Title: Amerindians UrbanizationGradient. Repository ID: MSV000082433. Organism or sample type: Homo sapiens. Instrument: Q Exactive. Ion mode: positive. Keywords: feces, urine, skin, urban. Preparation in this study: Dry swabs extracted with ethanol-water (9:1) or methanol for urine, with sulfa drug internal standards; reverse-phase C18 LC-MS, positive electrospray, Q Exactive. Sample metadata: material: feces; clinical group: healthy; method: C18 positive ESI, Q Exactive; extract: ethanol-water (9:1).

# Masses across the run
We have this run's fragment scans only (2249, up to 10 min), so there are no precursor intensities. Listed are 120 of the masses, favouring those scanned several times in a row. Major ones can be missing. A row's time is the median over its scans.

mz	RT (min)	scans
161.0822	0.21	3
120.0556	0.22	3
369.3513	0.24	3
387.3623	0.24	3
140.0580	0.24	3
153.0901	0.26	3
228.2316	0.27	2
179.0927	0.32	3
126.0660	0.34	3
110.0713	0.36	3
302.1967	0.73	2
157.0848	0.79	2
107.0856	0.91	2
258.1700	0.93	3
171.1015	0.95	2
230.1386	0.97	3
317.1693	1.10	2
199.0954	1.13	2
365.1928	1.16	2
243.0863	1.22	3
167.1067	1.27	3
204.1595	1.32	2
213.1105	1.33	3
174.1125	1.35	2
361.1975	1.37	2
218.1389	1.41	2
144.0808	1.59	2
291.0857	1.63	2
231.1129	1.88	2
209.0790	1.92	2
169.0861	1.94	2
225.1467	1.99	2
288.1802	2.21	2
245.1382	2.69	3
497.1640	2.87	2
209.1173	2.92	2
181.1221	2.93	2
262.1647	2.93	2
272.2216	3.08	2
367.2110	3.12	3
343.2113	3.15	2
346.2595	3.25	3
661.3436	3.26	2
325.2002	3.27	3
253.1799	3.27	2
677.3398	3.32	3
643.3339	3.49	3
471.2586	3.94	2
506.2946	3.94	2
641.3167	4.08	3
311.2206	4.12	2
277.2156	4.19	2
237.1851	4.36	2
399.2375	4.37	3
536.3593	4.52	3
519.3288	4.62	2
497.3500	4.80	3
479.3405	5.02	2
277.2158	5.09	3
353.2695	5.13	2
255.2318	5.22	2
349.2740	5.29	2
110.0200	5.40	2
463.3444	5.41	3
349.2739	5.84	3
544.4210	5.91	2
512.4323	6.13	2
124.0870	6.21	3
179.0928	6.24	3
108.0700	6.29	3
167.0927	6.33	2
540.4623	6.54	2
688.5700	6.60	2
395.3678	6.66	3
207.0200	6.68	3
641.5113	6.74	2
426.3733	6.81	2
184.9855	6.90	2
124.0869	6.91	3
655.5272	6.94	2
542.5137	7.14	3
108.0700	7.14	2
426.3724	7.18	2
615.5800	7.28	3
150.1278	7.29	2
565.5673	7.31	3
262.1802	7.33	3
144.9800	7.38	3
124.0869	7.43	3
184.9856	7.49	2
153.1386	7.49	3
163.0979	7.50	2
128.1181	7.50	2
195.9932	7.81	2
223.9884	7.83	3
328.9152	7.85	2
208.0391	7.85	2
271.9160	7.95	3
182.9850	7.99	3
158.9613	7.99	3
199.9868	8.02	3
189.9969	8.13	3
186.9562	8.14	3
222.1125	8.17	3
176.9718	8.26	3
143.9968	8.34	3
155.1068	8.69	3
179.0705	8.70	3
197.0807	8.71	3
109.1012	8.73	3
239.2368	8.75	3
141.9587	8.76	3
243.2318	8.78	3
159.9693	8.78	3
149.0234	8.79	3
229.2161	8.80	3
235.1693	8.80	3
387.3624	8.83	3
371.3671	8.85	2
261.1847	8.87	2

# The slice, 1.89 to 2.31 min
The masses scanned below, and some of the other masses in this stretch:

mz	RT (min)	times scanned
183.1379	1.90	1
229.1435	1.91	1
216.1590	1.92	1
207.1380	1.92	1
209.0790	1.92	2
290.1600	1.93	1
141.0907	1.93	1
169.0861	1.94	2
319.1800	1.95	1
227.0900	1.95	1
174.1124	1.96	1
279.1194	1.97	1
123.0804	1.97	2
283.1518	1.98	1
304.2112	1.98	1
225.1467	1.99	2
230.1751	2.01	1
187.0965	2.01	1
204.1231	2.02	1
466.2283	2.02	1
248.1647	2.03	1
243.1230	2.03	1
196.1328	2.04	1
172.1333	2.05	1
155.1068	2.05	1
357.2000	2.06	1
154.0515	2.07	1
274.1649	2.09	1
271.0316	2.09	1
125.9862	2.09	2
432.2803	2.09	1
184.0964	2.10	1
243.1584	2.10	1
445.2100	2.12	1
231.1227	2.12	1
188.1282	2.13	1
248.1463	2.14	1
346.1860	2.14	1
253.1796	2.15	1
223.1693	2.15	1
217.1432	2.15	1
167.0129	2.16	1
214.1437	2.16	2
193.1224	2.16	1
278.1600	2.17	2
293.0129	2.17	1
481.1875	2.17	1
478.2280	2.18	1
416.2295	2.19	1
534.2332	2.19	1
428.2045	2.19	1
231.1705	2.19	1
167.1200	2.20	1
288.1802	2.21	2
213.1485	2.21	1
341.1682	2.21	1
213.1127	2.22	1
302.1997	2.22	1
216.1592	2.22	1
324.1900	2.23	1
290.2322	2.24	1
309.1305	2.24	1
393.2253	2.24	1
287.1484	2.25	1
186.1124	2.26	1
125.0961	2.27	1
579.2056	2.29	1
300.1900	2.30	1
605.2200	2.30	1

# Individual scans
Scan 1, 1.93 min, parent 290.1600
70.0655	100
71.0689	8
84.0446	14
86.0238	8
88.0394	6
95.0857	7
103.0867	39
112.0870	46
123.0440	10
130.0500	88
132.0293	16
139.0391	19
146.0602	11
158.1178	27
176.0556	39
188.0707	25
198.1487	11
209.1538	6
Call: Tentative composition C13H24NO6+.
Fragment ions:
198.1487 = C11H20NO2+ (C2H4O4 lost)
188.0707 = C11H10NO2+
176.0556 = C6H10NO5+
158.1178 = C8H16NO2+
146.0602 = C9H8NO+
139.0391 = C7H7O3+
132.0293 = C4H6NO4+
130.0500 = C5H8NO3+
123.0440 = C7H7O2+
95.0857 = C7H11+
88.0394 = C3H6NO2+
86.0238 = C3H4NO2+
84.0446 = C4H6NO+
70.0655 = C4H8N+

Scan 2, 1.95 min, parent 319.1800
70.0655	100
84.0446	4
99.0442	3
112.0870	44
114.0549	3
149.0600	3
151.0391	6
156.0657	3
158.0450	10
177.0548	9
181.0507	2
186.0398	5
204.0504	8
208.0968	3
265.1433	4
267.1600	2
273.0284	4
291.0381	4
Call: Small ions: 112.0870 C5H10N3+, 70.0655 C4H8N+.

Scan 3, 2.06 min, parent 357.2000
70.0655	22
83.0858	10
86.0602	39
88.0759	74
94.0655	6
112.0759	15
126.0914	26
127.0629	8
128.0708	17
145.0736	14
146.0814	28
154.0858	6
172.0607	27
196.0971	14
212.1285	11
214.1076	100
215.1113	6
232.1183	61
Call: Tentative composition C17H29N2O6+. A better scan would help confirm this.
Fragment ions:
232.1183 = C10H18NO5+
214.1076 = C10H16NO4+
212.1285 = C11H18NO3+
196.0971 = C10H14NO3+
172.0607 = C7H10NO4+
154.0858 = C8H12NO2+
146.0814 = C6H12NO3+
128.0708 = C6H10NO2+
126.0914 = C7H12NO+
112.0759 = C6H10NO+
94.0655 = C6H8N+
88.0759 = C4H10NO+
86.0602 = C4H8NO+
83.0858 = C6H11+
70.0655 = C4H8N+

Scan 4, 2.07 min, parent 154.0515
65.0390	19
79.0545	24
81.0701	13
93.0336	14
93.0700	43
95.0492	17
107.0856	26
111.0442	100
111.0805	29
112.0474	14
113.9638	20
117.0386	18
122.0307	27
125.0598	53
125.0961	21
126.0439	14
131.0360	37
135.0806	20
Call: Small ions: 111.0442 C6H7O2+, 93.0336 C6H5O+, 79.0545 C6H7+, 65.0390 C5H5+.

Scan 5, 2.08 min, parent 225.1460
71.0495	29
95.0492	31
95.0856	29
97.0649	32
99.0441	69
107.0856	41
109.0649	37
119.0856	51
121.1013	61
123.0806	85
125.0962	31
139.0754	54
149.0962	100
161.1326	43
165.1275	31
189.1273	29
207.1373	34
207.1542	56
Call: Small ions: 71.0495 C4H7O+. Ranked ion formulas (unconfirmed): C11H22NaO3+ 0.11.

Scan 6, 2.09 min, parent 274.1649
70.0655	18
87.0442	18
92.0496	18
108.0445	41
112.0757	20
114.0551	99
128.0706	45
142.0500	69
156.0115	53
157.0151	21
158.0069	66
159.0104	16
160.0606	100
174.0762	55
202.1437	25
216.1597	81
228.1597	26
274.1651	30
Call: Tentative composition C13H24NO5+.
Fragment ions:
274.1651 = C13H24NO5+ (precursor)
228.1597 = C12H22NO3+ (CH2O2 lost)
216.1597 = C11H22NO3+ (C2H2O2 lost)
202.1437 = C10H20NO3+ (C3H4O2 lost)
174.0762 = C7H12NO4+
160.0606 = C6H10NO4+
142.0500 = C6H8NO3+
128.0706 = C6H10NO2+
114.0551 = C5H8NO2+
112.0757 = C6H10NO+
108.0445 = C6H6NO+
92.0496 = C6H6N+
87.0442 = C4H7O2+
70.0655 = C4H8N+

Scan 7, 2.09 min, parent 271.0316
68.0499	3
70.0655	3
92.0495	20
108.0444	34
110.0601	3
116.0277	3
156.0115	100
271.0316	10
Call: Neutral formula C9H10N4O2S2 ([M+H]+); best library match sulfamethizole, SMILES Cc1nnc(NS(=O)(=O)c2ccc(N)cc2)s1.
Fragment ions:
271.0316 = C9H11N4O2S2+ (precursor)
156.0115 = C6H6NO2S+
116.0277 = C3H6N3S+
110.0601 = C6H8NO+
108.0444 = C6H6NO+
92.0495 = C6H6N+
68.0499 = C4H6N+

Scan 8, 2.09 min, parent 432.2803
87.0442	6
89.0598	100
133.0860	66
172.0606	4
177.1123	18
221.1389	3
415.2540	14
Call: [M+NH4]+ of C18H38O10, probably Nonaethylene glycol, OCCOCCOCCOCCOCCOCCOCCOCCOCCO. Likely class: Organooxygen compounds.
Structure candidates for C18H38O10 [M+NH4]+, most likely first:
Nonaethylene glycol, OCCOCCOCCOCCOCCOCCOCCOCCOCCO 88%
other 12%
Fragment ions:
415.2540 = C18H39O10+ (NH3 lost)
177.1123 = C8H17O4+
172.0606 = C7H10NO4+
89.0598 = C4H9O2+
87.0442 = C4H7O2+

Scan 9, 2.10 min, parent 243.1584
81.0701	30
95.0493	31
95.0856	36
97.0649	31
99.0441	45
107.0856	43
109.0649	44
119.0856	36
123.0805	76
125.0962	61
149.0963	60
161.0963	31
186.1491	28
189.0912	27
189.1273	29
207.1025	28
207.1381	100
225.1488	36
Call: Neutral losses: H2O to 225.1488, 2 H2O to 207.1381, 3 H2O to 189.1273. Small ions: 107.0856 C8H11+, 97.0649 C6H9O+, 95.0856 C7H11+, 95.0493 C6H7O+, 81.0701 C6H9+.

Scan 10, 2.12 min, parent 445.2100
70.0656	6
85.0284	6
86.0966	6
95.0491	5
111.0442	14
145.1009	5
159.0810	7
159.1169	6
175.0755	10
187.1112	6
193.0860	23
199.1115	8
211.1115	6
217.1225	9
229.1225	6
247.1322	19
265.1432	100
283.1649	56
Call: Likely dihydrophaseic acid 4-O-glucoside, CC(C=CC1(O)C2(C)COC1(C)CC(OC1OC(CO)C(O)C(O)C1O)C2)=CC(=O)O or a close isomer (C21H32O10, [M+H]+). Likely class: Prenol lipids.
Fragment ions:
265.1432 = C15H21O4+
247.1322 = C15H19O3+
229.1225 = C15H17O2+
217.1225 = C14H17O2+
211.1115 = C15H15O+
199.1115 = C14H15O+
193.0860 = C11H13O3+
187.1112 = C13H15O+
175.0755 = C11H11O2+
159.1169 = C12H15+
159.0810 = C11H11O+
145.1009 = C11H13+
111.0442 = C6H7O2+
95.0491 = C6H7O+
85.0284 = C4H5O2+

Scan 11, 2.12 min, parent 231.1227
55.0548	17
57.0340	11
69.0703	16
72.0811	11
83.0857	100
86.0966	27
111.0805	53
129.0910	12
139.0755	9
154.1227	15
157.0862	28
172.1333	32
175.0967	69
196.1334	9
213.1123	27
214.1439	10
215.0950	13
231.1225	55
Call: Neutral losses: H2O to 213.1123, C6H10O5 to 69.0703. Small ions: 157.0862 C8H13O3+, 86.0966 C5H12N+, 83.0857 C6H11+, 72.0811 C4H10N+, 69.0703 C5H9+, 57.0340 C3H5O+, 55.0548 C4H7+.

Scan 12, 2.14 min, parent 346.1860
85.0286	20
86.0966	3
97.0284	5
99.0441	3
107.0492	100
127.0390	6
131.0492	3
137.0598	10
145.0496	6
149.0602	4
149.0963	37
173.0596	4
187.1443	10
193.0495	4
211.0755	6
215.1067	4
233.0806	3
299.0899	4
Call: Tentatively Rhododendrin, CC(CCc1ccc(O)cc1)OC1OC(CO)C(O)C(O)C1O or a related isomer (C16H24O7, [M+NH4]+).
Fragment ions:
215.1067 = C14H15O2+
173.0596 = C11H9O2+
149.0963 = C10H13O+
145.0496 = C6H9O4+
137.0598 = C8H9O2+
127.0390 = C6H7O3+
107.0492 = C7H7O+
97.0284 = C5H5O2+
85.0286 = C4H5O2+

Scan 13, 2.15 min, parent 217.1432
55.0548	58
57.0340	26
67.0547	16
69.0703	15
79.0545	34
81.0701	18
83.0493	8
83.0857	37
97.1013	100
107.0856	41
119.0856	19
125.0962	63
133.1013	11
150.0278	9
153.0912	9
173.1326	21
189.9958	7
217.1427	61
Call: A weak lead: MG 8:0;O, C11H22O5, [M+H-H2O]+.
Fragment ions:
217.1427 = C11H21O4+ (precursor)
153.0912 = C9H13O2+
125.0962 = C8H13O+ (C3H8O3 lost)
119.0856 = C9H11+
107.0856 = C8H11+
97.1013 = C7H13+
83.0857 = C6H11+
83.0493 = C5H7O+
81.0701 = C6H9+
79.0545 = C6H7+
69.0703 = C5H9+
67.0547 = C5H7+
57.0340 = C3H5O+
55.0548 = C4H7+

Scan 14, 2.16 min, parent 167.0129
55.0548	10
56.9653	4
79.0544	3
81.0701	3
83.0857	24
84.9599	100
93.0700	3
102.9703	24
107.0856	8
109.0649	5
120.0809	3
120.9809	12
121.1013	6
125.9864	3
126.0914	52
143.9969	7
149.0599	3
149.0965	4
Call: Reads as calcium adduct ion (CaC5H7N2O2+). A better scan would help confirm this.

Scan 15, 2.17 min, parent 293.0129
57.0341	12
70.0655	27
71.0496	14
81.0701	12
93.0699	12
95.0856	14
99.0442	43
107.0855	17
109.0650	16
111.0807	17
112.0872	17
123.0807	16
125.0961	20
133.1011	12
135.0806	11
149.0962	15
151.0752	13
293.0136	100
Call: Appears at about the same time as scan 7, and together they fit one molecule, C9H10N4O2S2, as [M+H]+ there and [M+Na]+ here. That would make the ion C9H10N4NaO2S2+.

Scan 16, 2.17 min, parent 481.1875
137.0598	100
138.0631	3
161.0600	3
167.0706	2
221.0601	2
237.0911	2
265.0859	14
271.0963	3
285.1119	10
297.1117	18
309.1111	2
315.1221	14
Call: Tentative composition C27H29O8+.
Fragment ions:
315.1221 = C18H19O5+
297.1117 = C18H17O4+
285.1119 = C17H17O4+
265.0859 = C17H13O3+
137.0598 = C8H9O2+

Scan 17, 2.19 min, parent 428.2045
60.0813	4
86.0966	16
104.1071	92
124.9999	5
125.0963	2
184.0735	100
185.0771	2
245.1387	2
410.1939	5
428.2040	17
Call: Likely the lipid LPC 9:1;O2 (C17H34NO9P, [M+H]+).
Fragment ions:
428.2040 = C17H35NO9P+ (precursor)
410.1939 = C17H33NO8P+ (H2O lost)
184.0735 = C5H15NO4P+
124.9999 = C2H6O4P+
104.1071 = C5H14NO+
86.0966 = C5H12N+
60.0813 = C3H10N+

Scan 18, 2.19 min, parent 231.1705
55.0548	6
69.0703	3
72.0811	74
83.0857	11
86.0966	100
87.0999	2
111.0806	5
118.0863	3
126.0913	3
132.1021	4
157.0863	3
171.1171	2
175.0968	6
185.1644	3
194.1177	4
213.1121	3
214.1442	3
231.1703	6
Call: The ion is C11H23N2O3+.
Fragment ions:
231.1703 = C11H23N2O3+ (precursor)
132.1021 = C6H14NO2+ (C5H9NO lost)
111.0806 = C7H11O+
86.0966 = C5H12N+
83.0857 = C6H11+
72.0811 = C4H10N+
55.0548 = C4H7+

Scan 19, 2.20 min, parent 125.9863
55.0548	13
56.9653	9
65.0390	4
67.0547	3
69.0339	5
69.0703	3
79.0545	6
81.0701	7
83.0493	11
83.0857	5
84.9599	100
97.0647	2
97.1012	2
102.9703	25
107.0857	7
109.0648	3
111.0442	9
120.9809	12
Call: No annotation.

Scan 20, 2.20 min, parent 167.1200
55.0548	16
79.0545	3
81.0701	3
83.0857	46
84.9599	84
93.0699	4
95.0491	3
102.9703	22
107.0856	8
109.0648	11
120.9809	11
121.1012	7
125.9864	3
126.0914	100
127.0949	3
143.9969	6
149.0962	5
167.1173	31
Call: Tentative composition C9H15N2O+.
Fragment ions:
167.1173 = C9H15N2O+ (precursor)
126.0914 = C7H12NO+ (C2H3N lost)
109.0648 = C7H9O+ (C2H6N2 lost)
107.0856 = C8H11+ (CH4N2O lost)
83.0857 = C6H11+ (C3H4N2O lost)
55.0548 = C4H7+

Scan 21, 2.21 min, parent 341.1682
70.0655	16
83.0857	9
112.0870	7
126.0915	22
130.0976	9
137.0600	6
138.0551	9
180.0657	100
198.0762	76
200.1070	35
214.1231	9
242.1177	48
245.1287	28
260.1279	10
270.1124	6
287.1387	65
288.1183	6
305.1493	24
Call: C16H25N2O6+; most likely C16H24N2O6 as [M+H]+. No structure assigned.
Fragment ions:
305.1493 = C16H21N2O4+ (2 H2O lost)
287.1387 = C16H19N2O3+ (3 H2O lost)
270.1124 = C16H16NO3+
260.1279 = C15H18NO3+
245.1287 = C14H17N2O2+
242.1177 = C15H16NO2+
214.1231 = C14H16NO+
200.1070 = C13H14NO+
198.0762 = C9H12NO4+
180.0657 = C9H10NO3+
138.0551 = C7H8NO2+
137.0600 = C8H9O2+
126.0915 = C7H12NO+
83.0857 = C6H11+
70.0655 = C4H8N+

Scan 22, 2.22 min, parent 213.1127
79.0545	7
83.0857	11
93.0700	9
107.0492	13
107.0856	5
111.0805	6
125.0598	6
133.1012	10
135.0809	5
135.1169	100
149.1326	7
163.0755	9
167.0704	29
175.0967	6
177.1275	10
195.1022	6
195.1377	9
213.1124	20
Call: C11H17O4+; most likely C11H16O4 as [M+H]+. No structure assigned.
Structure candidates for C11H16O4 [M+H]+, most likely first:
4-(3-hydroxypropyl)-2,6-dimethoxyphenol, COc1cc(CCCO)cc(OC)c1O 15%
other 85%
Fragment ions:
213.1124 = C11H17O4+ (precursor)
195.1022 = C11H15O3+ (H2O lost)
175.0967 = C8H15O4+ (C3H2 lost)
167.0704 = C9H11O3+ (C2H6O lost)
163.0755 = C10H11O2+
135.1169 = C10H15+ (CH2O4 lost)
135.0809 = C9H11O+ (C2H6O3 lost)
125.0598 = C7H9O2+ (C4H8O2 lost)
111.0805 = C7H11O+
107.0856 = C8H11+
107.0492 = C7H7O+
93.0700 = C7H9+
83.0857 = C6H11+
79.0545 = C6H7+

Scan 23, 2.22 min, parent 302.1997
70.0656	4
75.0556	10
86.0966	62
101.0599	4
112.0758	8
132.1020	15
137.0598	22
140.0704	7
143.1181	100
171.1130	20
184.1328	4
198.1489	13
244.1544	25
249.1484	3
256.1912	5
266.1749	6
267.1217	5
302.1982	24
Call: Small ions: 143.1181 C7H15N2O+, 86.0966 C5H12N+, 75.0556 C2H7N2O+. Ranked ion formulas (unconfirmed): C14H29N3O2P+ 0.64. The first would be C14H28N3O2P as [M+H]+.

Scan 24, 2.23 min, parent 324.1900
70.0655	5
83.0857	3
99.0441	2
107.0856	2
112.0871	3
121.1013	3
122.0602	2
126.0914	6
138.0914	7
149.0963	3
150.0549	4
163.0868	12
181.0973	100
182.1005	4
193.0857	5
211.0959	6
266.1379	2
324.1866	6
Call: C14H27N3NaO4+; most likely C14H27N3O4 as [M+Na]+. No structure assigned. Another ion of the same compound would help confirm this.
Fragment ions:
324.1866 = C14H27N3NaO4+ (precursor)
211.0959 = C11H15O4+
193.0857 = C11H13O3+
181.0973 = C9H13N2O2+
163.0868 = C9H11N2O+
138.0914 = C8H12NO+
126.0914 = C7H12NO+
70.0655 = C4H8N+

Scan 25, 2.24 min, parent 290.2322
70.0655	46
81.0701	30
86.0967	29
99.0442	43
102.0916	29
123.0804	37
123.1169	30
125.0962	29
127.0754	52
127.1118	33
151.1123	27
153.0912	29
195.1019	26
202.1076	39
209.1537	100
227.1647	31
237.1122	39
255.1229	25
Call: Tentative composition C15H32NO4+.
Fragment ions:
227.1647 = C13H23O3+
209.1537 = C13H21O2+
153.0912 = C9H13O2+
151.1123 = C10H15O+
127.1118 = C8H15O+
127.0754 = C7H11O2+
125.0962 = C8H13O+
123.1169 = C9H15+
123.0804 = C8H11O+
99.0442 = C5H7O2+
81.0701 = C6H9+

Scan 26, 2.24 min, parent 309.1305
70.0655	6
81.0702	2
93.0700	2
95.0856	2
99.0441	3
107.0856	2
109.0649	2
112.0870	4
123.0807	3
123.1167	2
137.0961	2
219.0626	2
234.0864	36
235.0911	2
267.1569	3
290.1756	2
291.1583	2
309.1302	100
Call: Small ions: 123.1167 C9H15+, 123.0807 C8H11O+, 112.0870 C5H10N3+, 107.0856 C8H11+, 95.0856 C7H11+, 81.0702 C6H9+, 70.0655 C4H8N+. Ranked ion formulas (unconfirmed): C12H17N6O4+ 0.24.

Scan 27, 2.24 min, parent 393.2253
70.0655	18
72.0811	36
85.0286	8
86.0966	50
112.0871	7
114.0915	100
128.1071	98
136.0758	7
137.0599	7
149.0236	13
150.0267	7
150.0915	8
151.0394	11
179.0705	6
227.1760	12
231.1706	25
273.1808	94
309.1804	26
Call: C17H33N2O8+; most likely C17H32N2O8 as [M+H]+. No structure assigned.
Fragment ions:
309.1804 = C16H25N2O4+
273.1808 = C13H25N2O4+
231.1706 = C11H23N2O3+
227.1760 = C12H23N2O2+
179.0705 = C10H11O3+
151.0394 = C8H7O3+
150.0915 = C9H12NO+
149.0236 = C8H5O3+
137.0599 = C8H9O2+
136.0758 = C8H10NO+
128.1071 = C7H14NO+
114.0915 = C6H12NO+
86.0966 = C5H12N+
85.0286 = C4H5O2+
72.0811 = C4H10N+
70.0655 = C4H8N+

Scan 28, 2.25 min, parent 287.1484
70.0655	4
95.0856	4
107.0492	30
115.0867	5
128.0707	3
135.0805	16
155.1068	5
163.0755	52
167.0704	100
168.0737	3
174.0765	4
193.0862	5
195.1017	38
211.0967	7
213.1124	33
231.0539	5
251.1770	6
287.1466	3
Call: [M+H]+ of C14H22O6; best candidate, uncertain: COc1cc(CCCO)cc(OC)c1OC(CO)CO.
Structure candidates for C14H22O6 [M+H]+, most likely first:
COc1cc(CCCO)cc(OC)c1OC(CO)CO 66%
other 34%
Fragment ions:
287.1466 = C14H23O6+ (precursor)
213.1124 = C11H17O4+ (C3H6O2 lost)
211.0967 = C11H15O4+ (C3H8O2 lost)
195.1017 = C11H15O3+ (C3H8O3 lost)
193.0862 = C11H13O3+
167.0704 = C9H11O3+
155.1068 = C9H15O2+
135.0805 = C9H11O+
107.0492 = C7H7O+
95.0856 = C7H11+

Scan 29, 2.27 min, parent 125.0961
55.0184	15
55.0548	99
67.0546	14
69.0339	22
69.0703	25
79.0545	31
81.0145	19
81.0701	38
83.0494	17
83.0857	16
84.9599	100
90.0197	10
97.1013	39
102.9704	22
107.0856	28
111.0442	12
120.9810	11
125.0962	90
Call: The ion is C8H13O+. Possibly formed in the source.
Fragment ions:
125.0962 = C8H13O+ (precursor)
107.0856 = C8H11+ (H2O lost)
97.1013 = C7H13+ (CO lost)
83.0857 = C6H11+ (C2H2O lost)
83.0494 = C5H7O+ (C3H6 lost)
81.0701 = C6H9+ (C2H4O lost)
79.0545 = C6H7+ (C2H6O lost)
69.0703 = C5H9+ (C3H4O lost)
69.0339 = C4H5O+ (C4H8 lost)
67.0546 = C5H7+ (C3H6O lost)
55.0548 = C4H7+ (C4H6O lost)
55.0184 = C3H3O+ (C5H10 lost)

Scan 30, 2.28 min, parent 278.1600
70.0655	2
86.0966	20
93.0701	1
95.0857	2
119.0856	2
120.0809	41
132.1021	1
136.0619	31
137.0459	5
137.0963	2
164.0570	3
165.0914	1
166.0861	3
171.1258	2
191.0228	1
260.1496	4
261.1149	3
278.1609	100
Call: Tentative composition C13H20N5O2+. A better scan would help confirm this.
Fragment ions:
278.1609 = C13H20N5O2+ (precursor)
260.1496 = C13H18N5O+ (H2O lost)
166.0861 = C9H12NO2+
164.0570 = C6H6N5O+
137.0963 = C9H13O+
137.0459 = C5H5N4O+
136.0619 = C5H6N5+
120.0809 = C8H10N+
119.0856 = C9H11+
86.0966 = C5H12N+

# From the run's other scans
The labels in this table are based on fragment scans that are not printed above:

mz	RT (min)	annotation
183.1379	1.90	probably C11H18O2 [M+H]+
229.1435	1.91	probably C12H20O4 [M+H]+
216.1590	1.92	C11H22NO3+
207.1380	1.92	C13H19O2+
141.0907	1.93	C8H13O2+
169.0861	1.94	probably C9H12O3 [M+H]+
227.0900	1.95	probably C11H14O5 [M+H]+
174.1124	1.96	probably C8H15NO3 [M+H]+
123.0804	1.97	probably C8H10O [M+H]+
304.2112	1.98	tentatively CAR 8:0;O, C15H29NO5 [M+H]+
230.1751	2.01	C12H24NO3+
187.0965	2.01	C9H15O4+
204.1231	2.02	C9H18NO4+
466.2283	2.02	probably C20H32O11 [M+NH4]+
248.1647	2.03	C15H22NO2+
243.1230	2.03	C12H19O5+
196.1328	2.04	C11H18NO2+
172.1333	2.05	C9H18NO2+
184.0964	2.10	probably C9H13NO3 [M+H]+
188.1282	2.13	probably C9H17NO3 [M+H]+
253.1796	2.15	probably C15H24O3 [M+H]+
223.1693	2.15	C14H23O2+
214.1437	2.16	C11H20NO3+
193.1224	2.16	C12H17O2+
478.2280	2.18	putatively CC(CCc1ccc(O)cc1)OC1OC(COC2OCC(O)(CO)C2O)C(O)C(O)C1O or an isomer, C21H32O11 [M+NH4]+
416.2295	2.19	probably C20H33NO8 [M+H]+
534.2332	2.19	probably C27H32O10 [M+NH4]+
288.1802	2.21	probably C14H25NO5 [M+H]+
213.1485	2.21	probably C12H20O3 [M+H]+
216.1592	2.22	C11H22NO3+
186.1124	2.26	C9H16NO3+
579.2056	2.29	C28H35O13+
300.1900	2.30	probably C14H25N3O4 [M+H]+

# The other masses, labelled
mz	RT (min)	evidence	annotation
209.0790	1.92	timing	probably [M+H-H2O]+ of the molecule that gives 227.0900 (C11H14O5)
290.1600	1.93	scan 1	tentatively C13H24NO6+
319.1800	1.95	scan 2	unlabelled
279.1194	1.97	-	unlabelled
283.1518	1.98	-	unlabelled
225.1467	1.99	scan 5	unlabelled
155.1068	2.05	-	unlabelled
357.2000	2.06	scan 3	tentatively C17H29N2O6+
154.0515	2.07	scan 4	unlabelled
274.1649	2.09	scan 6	tentatively C13H24NO5+
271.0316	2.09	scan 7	putatively sulfamethizole, C9H10N4O2S2 [M+H]+, often an added standard
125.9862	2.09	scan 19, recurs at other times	unlabelled (perhaps background, or a peak's tail)
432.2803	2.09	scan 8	likely Nonaethylene glycol, C18H38O10 [M+NH4]+, usually a lab contaminant
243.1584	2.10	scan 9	unlabelled
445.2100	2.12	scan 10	likely dihydrophaseic acid 4-O-glucoside or an isomer, C21H32O10 [M+H]+
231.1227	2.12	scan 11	unlabelled
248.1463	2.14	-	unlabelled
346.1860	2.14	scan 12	tentatively Rhododendrin or an isomer, C16H24O7 [M+NH4]+
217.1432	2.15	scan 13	tentatively MG 8:0;O, C11H22O5 [M+H-H2O]+
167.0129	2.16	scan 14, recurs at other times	probably a calcium adduct ion (perhaps background, or a peak's tail)
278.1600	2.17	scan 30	tentatively C13H20N5O2+
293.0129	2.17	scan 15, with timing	probably [M+Na]+ of the molecule that gives 271.0316 (putatively sulfamethizole), often an added standard
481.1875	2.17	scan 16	tentatively C27H29O8+
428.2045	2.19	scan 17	likely LPC 9:1;O2, C17H34NO9P [M+H]+
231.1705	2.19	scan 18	C11H23N2O3+
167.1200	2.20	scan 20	tentatively C9H15N2O+
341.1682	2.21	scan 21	probably C16H24N2O6 [M+H]+
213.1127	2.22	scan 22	probably C11H16O4 [M+H]+
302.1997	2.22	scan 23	unlabelled
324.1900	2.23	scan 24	probably C14H27N3O4 [M+Na]+
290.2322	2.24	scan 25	tentatively C15H32NO4+
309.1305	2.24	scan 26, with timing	probably [M+Na]+ of the molecule that gives 287.1484 (tentatively COc1cc(CCCO)cc(OC)c1OC(CO)CO)
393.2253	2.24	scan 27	probably C17H32N2O8 [M+H]+
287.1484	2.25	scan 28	tentatively COc1cc(CCCO)cc(OC)c1OC(CO)CO, C14H22O6 [M+H]+
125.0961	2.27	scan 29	C8H13O+
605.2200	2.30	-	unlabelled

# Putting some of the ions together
- At 1.95 min, 2 masses probably come from one molecule, C11H14O5: 227.0900 [M+H]+ and 209.0790 [M+H-H2O]+.
- At 2.09 min, 2 masses probably come from one molecule, putatively sulfamethizole (C9H10N4O2S2), often an added standard: 271.0316 [M+H]+ and 293.0129 [M+Na]+.
- At 2.25 min, 2 masses probably come from one molecule, tentatively COc1cc(CCCO)cc(OC)c1OC(CO)CO (C14H22O6): 287.1484 [M+H]+ and 309.1305 [M+Na]+.